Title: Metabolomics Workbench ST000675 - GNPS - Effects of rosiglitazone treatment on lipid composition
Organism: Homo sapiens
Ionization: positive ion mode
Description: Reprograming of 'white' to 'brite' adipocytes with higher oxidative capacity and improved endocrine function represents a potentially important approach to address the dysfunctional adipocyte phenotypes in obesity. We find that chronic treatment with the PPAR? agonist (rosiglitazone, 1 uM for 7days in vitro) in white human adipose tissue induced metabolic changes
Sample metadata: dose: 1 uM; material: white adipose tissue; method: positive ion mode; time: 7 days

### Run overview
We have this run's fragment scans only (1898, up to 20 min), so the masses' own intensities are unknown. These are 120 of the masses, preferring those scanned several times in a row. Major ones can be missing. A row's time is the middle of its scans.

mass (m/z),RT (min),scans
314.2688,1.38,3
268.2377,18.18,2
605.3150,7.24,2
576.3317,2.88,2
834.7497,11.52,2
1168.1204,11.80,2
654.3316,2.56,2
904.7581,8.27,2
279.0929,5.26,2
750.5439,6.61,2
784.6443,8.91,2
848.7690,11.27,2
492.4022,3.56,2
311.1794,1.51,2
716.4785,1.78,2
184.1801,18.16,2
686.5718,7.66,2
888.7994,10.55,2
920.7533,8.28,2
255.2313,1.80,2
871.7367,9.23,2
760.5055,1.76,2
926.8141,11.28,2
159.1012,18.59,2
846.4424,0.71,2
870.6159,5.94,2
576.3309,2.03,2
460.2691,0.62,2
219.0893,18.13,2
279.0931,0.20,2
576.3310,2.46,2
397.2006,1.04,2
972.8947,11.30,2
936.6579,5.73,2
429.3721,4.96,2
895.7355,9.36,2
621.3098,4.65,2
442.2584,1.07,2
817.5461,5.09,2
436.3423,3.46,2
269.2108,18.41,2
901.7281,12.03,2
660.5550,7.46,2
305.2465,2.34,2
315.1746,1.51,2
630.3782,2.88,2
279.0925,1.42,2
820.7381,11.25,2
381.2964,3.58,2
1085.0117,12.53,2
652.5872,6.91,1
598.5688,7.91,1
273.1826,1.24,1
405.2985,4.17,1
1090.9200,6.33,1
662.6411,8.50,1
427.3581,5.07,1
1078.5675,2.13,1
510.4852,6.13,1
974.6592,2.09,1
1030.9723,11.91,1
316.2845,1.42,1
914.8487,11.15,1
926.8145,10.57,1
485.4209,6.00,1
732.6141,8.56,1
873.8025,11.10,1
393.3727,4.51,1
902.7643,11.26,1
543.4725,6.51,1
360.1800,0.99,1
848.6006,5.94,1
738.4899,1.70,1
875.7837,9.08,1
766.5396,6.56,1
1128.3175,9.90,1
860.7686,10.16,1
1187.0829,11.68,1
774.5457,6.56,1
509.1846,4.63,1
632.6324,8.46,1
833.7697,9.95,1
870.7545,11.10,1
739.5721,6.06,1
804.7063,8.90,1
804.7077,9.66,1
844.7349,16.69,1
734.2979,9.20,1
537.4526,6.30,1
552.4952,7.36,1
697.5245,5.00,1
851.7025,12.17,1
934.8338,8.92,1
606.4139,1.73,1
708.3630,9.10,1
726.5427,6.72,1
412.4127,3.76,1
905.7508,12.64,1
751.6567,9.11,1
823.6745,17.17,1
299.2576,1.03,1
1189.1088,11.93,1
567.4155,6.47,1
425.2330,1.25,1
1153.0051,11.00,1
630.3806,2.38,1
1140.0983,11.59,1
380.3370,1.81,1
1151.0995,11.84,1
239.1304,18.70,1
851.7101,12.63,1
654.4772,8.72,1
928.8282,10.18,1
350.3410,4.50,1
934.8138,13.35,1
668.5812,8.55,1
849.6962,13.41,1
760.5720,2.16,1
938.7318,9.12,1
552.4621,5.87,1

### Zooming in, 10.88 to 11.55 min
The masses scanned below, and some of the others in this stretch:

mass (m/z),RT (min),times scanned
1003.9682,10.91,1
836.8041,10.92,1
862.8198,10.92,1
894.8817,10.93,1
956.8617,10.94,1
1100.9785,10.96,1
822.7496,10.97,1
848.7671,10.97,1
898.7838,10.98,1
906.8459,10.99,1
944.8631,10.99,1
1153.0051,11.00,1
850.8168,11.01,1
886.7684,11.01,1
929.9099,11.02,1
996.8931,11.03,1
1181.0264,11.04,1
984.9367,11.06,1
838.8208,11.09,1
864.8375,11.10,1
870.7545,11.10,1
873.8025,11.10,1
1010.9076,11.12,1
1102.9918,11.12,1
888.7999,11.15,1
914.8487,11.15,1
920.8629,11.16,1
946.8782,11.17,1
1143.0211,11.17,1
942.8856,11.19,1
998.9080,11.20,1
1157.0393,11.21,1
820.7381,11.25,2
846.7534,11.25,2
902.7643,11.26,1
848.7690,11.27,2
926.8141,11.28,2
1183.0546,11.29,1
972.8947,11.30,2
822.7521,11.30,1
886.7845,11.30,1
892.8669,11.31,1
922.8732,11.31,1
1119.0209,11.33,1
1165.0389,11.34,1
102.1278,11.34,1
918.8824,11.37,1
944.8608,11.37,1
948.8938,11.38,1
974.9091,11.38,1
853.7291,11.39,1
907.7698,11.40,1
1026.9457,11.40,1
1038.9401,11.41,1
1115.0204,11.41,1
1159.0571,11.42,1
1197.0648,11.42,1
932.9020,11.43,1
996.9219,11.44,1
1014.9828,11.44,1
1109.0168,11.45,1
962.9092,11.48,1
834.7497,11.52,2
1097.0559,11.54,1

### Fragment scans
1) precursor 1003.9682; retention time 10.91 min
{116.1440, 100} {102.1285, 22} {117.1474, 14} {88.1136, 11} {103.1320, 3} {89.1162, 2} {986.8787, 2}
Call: Small ions: 116.1440 C7H18N+, 102.1285 C6H16N+.

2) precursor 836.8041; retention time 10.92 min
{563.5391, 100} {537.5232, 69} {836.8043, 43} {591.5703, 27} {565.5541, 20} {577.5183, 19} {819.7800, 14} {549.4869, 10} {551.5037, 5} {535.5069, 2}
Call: Best ion formula, uncertain: C53H106NO5+.
Fragment ions:
  836.8043 C53H106NO5+ precursor
  819.7800 C53H103O5+ (NH3 lost)
  591.5703 C39H75O3+
  565.5541 C37H73O3+
  563.5391 C37H71O3+
  551.5037 C35H67O4+
  537.5232 C35H69O3+

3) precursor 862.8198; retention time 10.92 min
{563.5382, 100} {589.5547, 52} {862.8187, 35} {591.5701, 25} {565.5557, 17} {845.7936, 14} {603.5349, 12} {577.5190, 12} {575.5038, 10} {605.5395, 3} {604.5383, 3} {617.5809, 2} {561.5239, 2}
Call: Best ion formula, uncertain: C55H108NO5+.
Fragment ions:
  862.8187 C55H108NO5+ precursor
  845.7936 C55H105O5+ (NH3 lost)
  591.5701 C39H75O3+
  589.5547 C39H73O3+
  577.5190 C37H69O4+
  565.5557 C37H73O3+
  563.5382 C37H71O3+

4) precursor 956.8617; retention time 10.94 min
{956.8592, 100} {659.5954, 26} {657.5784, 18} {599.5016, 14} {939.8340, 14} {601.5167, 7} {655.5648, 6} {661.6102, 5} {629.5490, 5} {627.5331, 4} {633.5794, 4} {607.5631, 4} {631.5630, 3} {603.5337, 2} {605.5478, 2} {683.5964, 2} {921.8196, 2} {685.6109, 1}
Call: triacylglycerol; TG 58:4; C61H110O6; [M+NH4]+.
Fragment ions:
  956.8592 C61H114NO6+ precursor
  939.8340 C61H111O6+ (NH3 lost)
  685.6109 C45H81O4+
  683.5964 C45H79O4+
  661.6102 C43H81O4+
  659.5954 C43H79O4+
  657.5784 C43H77O4+
  655.5648 C43H75O4+
  633.5794 C41H77O4+
  631.5630 C41H75O4+
  629.5490 C41H73O4+
  627.5331 C41H71O4+
  607.5631 C39H75O4+
  605.5478 C39H73O4+
  603.5337 C39H71O4+
  601.5167 C39H69O4+
  599.5016 C39H67O4+

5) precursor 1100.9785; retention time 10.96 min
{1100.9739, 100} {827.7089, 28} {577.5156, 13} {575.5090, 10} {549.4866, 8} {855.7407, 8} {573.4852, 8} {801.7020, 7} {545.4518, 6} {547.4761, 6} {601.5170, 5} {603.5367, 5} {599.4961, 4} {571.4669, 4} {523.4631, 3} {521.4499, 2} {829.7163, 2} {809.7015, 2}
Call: Best ion formula, uncertain: C69H130NO8+.

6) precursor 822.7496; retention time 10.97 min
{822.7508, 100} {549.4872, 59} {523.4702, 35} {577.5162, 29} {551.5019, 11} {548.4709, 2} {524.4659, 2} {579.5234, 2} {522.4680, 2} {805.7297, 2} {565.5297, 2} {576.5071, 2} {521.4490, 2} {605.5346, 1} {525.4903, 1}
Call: [M+NH4]+ of TG 48:1, C51H96O6 (rule-based lipid annotation).
Fragment ions:
  822.7508 C51H100NO6+ precursor
  577.5162 C37H69O4+
  551.5019 C35H67O4+
  549.4872 C35H65O4+
  524.4659 C32H62NO4+
  523.4702 C33H63O4+

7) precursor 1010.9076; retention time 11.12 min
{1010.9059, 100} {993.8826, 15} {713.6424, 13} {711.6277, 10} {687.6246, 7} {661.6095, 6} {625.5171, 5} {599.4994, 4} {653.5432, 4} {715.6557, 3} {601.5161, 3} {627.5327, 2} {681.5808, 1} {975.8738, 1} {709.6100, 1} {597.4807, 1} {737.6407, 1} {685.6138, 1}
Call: triacylglycerol; TG 62:5; C65H116O6; [M+NH4]+.
Fragment ions:
  1010.9059 C65H120NO6+ precursor
  993.8826 C65H117O6+ (NH3 lost)
  975.8738 C65H115O5+ (H2O + NH3 lost)
  737.6407 C49H85O4+
  715.6557 C47H87O4+
  713.6424 C47H85O4+
  711.6277 C47H83O4+
  709.6100 C47H81O4+
  687.6246 C45H83O4+
  685.6138 C45H81O4+
  681.5808 C45H77O4+
  661.6095 C43H81O4+
  627.5327 C41H71O4+
  625.5171 C41H69O4+
  601.5161 C39H69O4+

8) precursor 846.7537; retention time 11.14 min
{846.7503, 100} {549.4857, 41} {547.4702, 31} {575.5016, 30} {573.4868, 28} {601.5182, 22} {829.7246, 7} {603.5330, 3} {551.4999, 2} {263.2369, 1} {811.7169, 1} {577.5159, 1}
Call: Lipid: TG 50:3 (C53H96O6, [M+NH4]+).
Fragment ions:
  846.7503 C53H100NO6+ precursor
  829.7246 C53H97O6+ (NH3 lost)
  603.5330 C39H71O4+
  601.5182 C39H69O4+
  575.5016 C37H67O4+
  573.4868 C37H65O4+
  549.4857 C35H65O4+
  547.4702 C35H63O4+

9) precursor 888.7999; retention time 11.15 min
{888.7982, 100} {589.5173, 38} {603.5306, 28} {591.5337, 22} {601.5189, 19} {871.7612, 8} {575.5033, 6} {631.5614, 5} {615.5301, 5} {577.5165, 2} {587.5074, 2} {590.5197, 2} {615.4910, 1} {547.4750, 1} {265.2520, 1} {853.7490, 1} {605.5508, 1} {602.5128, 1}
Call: Composition C56H106NO6+; not identified further. Likely class: Glycerolipids.
Fragment ions:
  888.7982 C56H106NO6+ precursor
  601.5189 C39H69O4+
  591.5337 C38H71O4+
  589.5173 C38H69O4+
  587.5074 C38H67O4+
  577.5165 C37H69O4+
  575.5033 C37H67O4+

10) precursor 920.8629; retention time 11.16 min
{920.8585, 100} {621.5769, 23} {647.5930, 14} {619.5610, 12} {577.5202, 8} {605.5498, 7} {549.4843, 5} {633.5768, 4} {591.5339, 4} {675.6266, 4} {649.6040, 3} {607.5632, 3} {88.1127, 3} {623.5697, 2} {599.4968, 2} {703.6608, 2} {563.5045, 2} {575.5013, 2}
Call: Composition C58H114NO6+; not identified further.

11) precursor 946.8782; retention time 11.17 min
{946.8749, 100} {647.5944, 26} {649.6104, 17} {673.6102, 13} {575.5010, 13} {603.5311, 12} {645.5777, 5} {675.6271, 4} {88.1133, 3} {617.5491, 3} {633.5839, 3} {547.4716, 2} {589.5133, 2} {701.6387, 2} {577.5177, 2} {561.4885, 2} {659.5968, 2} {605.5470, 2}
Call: Composition C60H116NO6+; not identified further. Likely class: Glycerolipids.
Fragment ions:
  946.8749 C60H116NO6+ precursor
  675.6271 C44H83O4+
  673.6102 C44H81O4+
  659.5968 C43H79O4+
  649.6104 C42H81O4+
  647.5944 C42H79O4+
  633.5839 C41H77O4+
  617.5491 C40H73O4+
  605.5470 C39H73O4+
  603.5311 C39H71O4+
  577.5177 C37H69O4+
  575.5010 C37H67O4+
  561.4885 C36H65O4+
  547.4716 C35H63O4+

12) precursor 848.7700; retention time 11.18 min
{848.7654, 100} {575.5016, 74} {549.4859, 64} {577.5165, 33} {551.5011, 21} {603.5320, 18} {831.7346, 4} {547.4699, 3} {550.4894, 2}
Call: Lipid: TG 50:2 (C53H98O6, [M+NH4]+).
Fragment ions:
  848.7654 C53H102NO6+ precursor
  603.5320 C39H71O4+
  577.5165 C37H69O4+
  575.5016 C37H67O4+
  551.5011 C35H67O4+
  549.4859 C35H65O4+

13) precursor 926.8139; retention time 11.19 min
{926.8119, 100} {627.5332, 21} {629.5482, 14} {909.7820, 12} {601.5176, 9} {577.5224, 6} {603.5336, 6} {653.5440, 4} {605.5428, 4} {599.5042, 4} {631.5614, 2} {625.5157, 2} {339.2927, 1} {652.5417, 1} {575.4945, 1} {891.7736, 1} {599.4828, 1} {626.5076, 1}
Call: Composition C59H108NO6+; not identified further.
Fragment ions:
  926.8119 C59H108NO6+ precursor
  629.5482 C41H73O4+
  627.5332 C41H71O4+
  625.5157 C41H69O4+
  603.5336 C39H71O4+
  601.5176 C39H69O4+
  599.5042 C39H67O4+

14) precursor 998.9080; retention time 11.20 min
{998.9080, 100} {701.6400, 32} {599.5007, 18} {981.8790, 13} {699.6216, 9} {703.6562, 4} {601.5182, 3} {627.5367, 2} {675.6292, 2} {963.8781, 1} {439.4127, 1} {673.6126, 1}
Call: Level 3: TG 61:4 | C64H116O6 | [M+NH4]+.
Fragment ions:
  998.9080 C64H120NO6+ precursor
  981.8790 C64H117O6+ (NH3 lost)
  963.8781 C64H115O5+ (H2O + NH3 lost)
  703.6562 C46H87O4+
  675.6292 C44H83O4+
  627.5367 C41H71O4+
  601.5182 C39H69O4+
  599.5007 C39H67O4+

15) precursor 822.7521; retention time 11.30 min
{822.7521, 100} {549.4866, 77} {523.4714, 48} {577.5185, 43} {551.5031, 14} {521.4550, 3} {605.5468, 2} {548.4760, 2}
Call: Level 3: TG 48:1 | C51H96O6 | [M+NH4]+.
Fragment ions:
  822.7521 C51H100NO6+ precursor
  577.5185 C37H69O4+
  551.5031 C35H67O4+
  549.4866 C35H65O4+
  523.4714 C33H63O4+
  521.4550 C33H61O4+

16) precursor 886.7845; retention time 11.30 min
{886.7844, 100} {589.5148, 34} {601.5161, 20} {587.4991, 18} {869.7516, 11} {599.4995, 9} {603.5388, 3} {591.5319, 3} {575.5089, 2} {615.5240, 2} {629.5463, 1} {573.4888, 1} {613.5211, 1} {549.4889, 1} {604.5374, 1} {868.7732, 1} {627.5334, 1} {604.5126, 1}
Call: Composition C56H104NO6+; not identified further.

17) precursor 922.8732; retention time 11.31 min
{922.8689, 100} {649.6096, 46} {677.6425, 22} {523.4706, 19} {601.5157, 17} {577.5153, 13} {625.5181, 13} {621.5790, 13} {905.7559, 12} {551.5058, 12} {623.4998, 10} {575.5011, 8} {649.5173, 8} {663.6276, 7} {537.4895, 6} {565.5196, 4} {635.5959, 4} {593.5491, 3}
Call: triacylglycerol; TG 55:0; C58H112O6; [M+NH4]+.
Fragment ions:
  677.6425 C44H85O4+
  663.6276 C43H83O4+
  649.6096 C42H81O4+
  635.5959 C41H79O4+
  621.5790 C40H77O4+
  593.5491 C38H73O4+
  565.5196 C36H69O4+
  551.5058 C35H67O4+
  537.4895 C34H65O4+
  523.4706 C33H63O4+

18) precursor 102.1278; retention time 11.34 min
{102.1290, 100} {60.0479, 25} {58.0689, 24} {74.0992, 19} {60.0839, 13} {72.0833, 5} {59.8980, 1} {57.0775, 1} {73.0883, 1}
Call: Best ion formula, uncertain: C6H16N+. Possibly formed in the source.

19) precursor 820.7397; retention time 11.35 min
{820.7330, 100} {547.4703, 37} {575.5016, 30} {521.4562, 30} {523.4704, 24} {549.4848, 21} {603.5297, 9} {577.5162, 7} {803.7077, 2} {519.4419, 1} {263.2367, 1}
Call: Lipid: TG 48:2 (C51H94O6, [M+NH4]+).
Fragment ions:
  820.7330 C51H98NO6+ precursor
  803.7077 C51H95O6+ (NH3 lost)
  577.5162 C37H69O4+
  575.5016 C37H67O4+
  549.4848 C35H65O4+
  547.4703 C35H63O4+
  523.4704 C33H63O4+
  521.4562 C33H61O4+

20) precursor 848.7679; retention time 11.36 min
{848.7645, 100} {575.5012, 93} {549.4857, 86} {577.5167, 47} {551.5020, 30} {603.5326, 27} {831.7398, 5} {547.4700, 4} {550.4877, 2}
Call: [M+NH4]+ of TG 50:2, C53H98O6 (rule-based lipid annotation).
Fragment ions:
  848.7645 C53H102NO6+ precursor
  831.7398 C53H99O6+ (NH3 lost)
  603.5326 C39H71O4+
  577.5167 C37H69O4+
  575.5012 C37H67O4+
  551.5020 C35H67O4+
  549.4857 C35H65O4+
  547.4700 C35H63O4+

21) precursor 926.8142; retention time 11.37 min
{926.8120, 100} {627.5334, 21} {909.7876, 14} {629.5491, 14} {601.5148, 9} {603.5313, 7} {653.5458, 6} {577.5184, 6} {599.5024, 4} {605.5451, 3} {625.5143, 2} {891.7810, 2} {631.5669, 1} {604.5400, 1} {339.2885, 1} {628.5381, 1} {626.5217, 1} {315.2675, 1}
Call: Lipid: TG 56:5 (C59H104O6, [M+NH4]+).
Fragment ions:
  926.8120 C59H108NO6+ precursor
  909.7876 C59H105O6+ (NH3 lost)
  891.7810 C59H103O5+ (H2O + NH3 lost)
  631.5669 C41H75O4+
  629.5491 C41H73O4+
  627.5334 C41H71O4+
  603.5313 C39H71O4+
  599.5024 C39H67O4+
  577.5184 C37H69O4+
  339.2885 C21H39O3+

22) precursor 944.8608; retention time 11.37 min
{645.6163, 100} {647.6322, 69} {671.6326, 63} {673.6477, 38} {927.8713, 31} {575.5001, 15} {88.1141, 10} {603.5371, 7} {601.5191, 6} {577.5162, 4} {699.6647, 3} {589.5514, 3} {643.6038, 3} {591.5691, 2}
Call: Composition C58H115NNaO6+; not identified further. This ion alone may not settle the call.
Fragment ions:
  671.6326 C43H84NaO3+
  601.5191 C37H70NaO4+
  575.5001 C35H68NaO4+

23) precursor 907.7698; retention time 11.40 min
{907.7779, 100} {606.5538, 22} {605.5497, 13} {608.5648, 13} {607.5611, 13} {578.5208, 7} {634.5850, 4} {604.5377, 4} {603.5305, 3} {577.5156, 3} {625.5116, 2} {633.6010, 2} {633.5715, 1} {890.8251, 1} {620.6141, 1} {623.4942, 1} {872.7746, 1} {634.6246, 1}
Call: Best ion formula, uncertain: C57H104NaO6+.
Fragment ions:
  907.7779 C57H104NaO6+ precursor
  633.6010 C45H77O+
  607.5611 C37H76NaO4+
  603.5305 C37H72NaO4+
  577.5156 C35H70NaO4+

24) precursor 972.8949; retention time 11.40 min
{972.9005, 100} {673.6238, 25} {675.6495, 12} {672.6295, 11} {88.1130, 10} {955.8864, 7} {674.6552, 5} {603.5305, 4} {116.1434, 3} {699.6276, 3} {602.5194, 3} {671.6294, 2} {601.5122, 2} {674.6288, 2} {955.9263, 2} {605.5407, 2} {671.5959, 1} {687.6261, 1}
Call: Composition C62H118NO6+; not identified further.
Fragment ions:
  972.9005 C62H118NO6+ precursor
  699.6276 C46H83O4+
  687.6261 C45H83O4+
  672.6295 C44H82NO3+
  671.5959 C44H79O4+

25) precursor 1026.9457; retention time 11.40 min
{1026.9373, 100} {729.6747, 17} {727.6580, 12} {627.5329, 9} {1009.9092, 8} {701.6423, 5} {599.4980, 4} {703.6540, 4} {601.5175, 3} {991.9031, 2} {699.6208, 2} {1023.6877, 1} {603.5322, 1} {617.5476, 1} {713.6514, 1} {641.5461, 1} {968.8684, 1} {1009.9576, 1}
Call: C66H124NO6+; most likely C66H120O6 as [M+NH4]+. No structure assigned.
Fragment ions:
  1026.9373 C66H124NO6+ precursor
  991.9031 C66H119O5+ (H2O + NH3 lost)
  968.8684 C62H114NO6+ (C4H10 lost)
  729.6747 C48H89O4+
  727.6580 C48H87O4+
  701.6423 C46H85O4+
  699.6208 C45H81NO4+•
  627.5329 C41H71O4+
  617.5476 C40H73O4+
  603.5322 C39H71O4+
  601.5175 C39H69O4+

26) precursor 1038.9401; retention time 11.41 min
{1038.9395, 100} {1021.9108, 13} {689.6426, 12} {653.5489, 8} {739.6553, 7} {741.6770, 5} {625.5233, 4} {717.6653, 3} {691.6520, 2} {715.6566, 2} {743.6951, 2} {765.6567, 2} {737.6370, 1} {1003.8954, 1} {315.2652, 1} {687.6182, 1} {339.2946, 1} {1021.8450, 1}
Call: Composition C67H124NO6+; not identified further.
Fragment ions:
  1038.9395 C67H124NO6+ precursor
  1021.9108 C67H121O6+ (NH3 lost)
  743.6951 C49H91O4+
  741.6770 C49H89O4+
  737.6370 C48H83NO4+•
  717.6653 C46H87NO4+•
  715.6566 C47H87O4+
  689.6426 C45H85O4+
  653.5489 C43H73O4+
  625.5233 C41H69O4+

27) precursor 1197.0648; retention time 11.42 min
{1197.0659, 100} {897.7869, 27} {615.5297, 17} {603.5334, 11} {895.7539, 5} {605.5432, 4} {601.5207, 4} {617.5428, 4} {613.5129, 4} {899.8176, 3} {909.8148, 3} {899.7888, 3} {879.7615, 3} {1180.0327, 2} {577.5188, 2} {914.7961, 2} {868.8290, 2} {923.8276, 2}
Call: Tentatively CCCCCCCCC=CCCCCCCCC(=O)OCC(OC(=O)CCCCCCCC=CCCCCCCCC)C(COC(=O)CCCCCCCC=CCCCCCCCC)OC(=O)CCCCCCCC=CCCCCCCCC or a related isomer (C76H138O8, [M+NH4]+).

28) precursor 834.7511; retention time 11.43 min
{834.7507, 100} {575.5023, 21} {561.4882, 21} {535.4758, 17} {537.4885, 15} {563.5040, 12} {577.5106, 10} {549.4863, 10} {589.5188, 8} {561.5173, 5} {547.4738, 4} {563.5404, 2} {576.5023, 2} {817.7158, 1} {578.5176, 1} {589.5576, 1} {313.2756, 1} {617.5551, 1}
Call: Composition C52H100NO6+; not identified further. Likely class: Glycerolipids.
Fragment ions:
  834.7507 C52H100NO6+ precursor
  589.5576 C39H73O3+
  589.5188 C38H69O4+
  578.5176 C36H68NO4+
  577.5106 C36H67NO4+•
  576.5023 C36H66NO4+
  575.5023 C37H67O4+
  563.5404 C37H71O3+
  563.5040 C36H67O4+
  561.4882 C36H65O4+
  549.4863 C35H65O4+
  547.4738 C35H63O4+
  537.4885 C34H65O4+
  535.4758 C34H63O4+
  313.2756 C19H37O3+

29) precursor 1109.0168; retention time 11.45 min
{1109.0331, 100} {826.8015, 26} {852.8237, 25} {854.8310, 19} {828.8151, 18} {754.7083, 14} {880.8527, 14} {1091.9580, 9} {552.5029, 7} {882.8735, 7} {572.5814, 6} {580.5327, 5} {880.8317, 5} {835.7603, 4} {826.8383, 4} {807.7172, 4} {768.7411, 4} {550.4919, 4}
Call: Best ion formula, uncertain: C72H134NO6+.
Fragment ions:
  1109.0331 C72H134NO6+ precursor
  882.8735 C60H114O3+•
  880.8527 C59H110NO3+
  880.8317 C55H110NO6+
  854.8310 C57H108NO3+
  828.8151 C55H106NO3+
  826.8383 C56H108NO2+
  826.8015 C55H104NO3+
  768.7411 C48H98NO5+
  754.7083 C50H92NO3+

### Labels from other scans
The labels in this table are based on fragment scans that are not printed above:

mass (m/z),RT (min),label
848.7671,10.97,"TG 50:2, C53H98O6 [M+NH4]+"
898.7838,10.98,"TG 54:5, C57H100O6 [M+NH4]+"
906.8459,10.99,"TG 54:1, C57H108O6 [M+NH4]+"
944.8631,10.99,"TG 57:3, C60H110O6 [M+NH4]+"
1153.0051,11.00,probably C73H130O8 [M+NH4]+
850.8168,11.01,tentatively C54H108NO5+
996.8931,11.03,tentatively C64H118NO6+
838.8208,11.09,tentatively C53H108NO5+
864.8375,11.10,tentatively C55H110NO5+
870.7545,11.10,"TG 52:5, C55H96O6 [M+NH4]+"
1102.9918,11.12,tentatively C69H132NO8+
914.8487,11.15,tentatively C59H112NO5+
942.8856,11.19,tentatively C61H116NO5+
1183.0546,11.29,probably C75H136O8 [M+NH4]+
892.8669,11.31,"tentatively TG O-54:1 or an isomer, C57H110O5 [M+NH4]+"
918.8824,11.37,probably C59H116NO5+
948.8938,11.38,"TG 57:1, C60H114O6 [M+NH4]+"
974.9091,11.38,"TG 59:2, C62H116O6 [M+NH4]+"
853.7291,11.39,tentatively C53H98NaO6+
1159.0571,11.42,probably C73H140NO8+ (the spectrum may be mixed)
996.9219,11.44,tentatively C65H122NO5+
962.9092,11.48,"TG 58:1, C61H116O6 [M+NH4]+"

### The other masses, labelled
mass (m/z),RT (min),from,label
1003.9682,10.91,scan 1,unknown
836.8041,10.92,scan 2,tentatively C53H106NO5+
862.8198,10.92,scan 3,tentatively C55H108NO5+
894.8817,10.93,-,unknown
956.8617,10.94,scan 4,"TG 58:4, C61H110O6 [M+NH4]+"
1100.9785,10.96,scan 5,tentatively C69H130NO8+
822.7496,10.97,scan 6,"TG 48:1, C51H96O6 [M+NH4]+"
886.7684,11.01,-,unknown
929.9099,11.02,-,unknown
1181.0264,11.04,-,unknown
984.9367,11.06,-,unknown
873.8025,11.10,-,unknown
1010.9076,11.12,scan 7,"TG 62:5, C65H116O6 [M+NH4]+"
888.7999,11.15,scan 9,C56H106NO6+
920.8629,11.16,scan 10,probably C58H114NO6+
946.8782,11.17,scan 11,C60H116NO6+
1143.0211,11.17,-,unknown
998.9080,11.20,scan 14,"TG 61:4, C64H116O6 [M+NH4]+"
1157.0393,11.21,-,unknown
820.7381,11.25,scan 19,"TG 48:2, C51H94O6 [M+NH4]+"
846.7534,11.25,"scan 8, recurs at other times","TG 50:3, C53H96O6 [M+NH4]+ (perhaps background, or a peak's tail)"
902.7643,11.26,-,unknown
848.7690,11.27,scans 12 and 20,"TG 50:2, C53H98O6 [M+NH4]+"
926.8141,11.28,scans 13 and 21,"TG 56:5, C59H104O6 [M+NH4]+"
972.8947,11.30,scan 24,C62H118NO6+
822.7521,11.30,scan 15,"TG 48:1, C51H96O6 [M+NH4]+"
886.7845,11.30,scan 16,probably C56H104NO6+
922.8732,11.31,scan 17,"TG 55:0, C58H112O6 [M+NH4]+"
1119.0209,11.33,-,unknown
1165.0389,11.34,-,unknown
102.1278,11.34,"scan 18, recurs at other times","tentatively C6H16N+ (perhaps background, or a peak's tail)"
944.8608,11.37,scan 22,probably C58H115NNaO6+
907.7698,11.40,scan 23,tentatively C57H104NaO6+
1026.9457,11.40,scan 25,probably C66H120O6 [M+NH4]+
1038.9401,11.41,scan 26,C67H124NO6+
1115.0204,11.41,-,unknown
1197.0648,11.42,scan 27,"tentatively CCCCCCCCC=CCCCCCCCC(=O)OCC(OC(=O)CCCCCCCC=CCCCCCCCC)C(COC(=O)CCCCCCCC=CCCCCCCCC)OC(=O)CCCCCCCC=CCCCCCCCC or an isomer, C76H138O8 [M+NH4]+"
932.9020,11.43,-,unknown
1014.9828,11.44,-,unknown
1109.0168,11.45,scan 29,tentatively C72H134NO6+
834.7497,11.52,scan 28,C52H100NO6+
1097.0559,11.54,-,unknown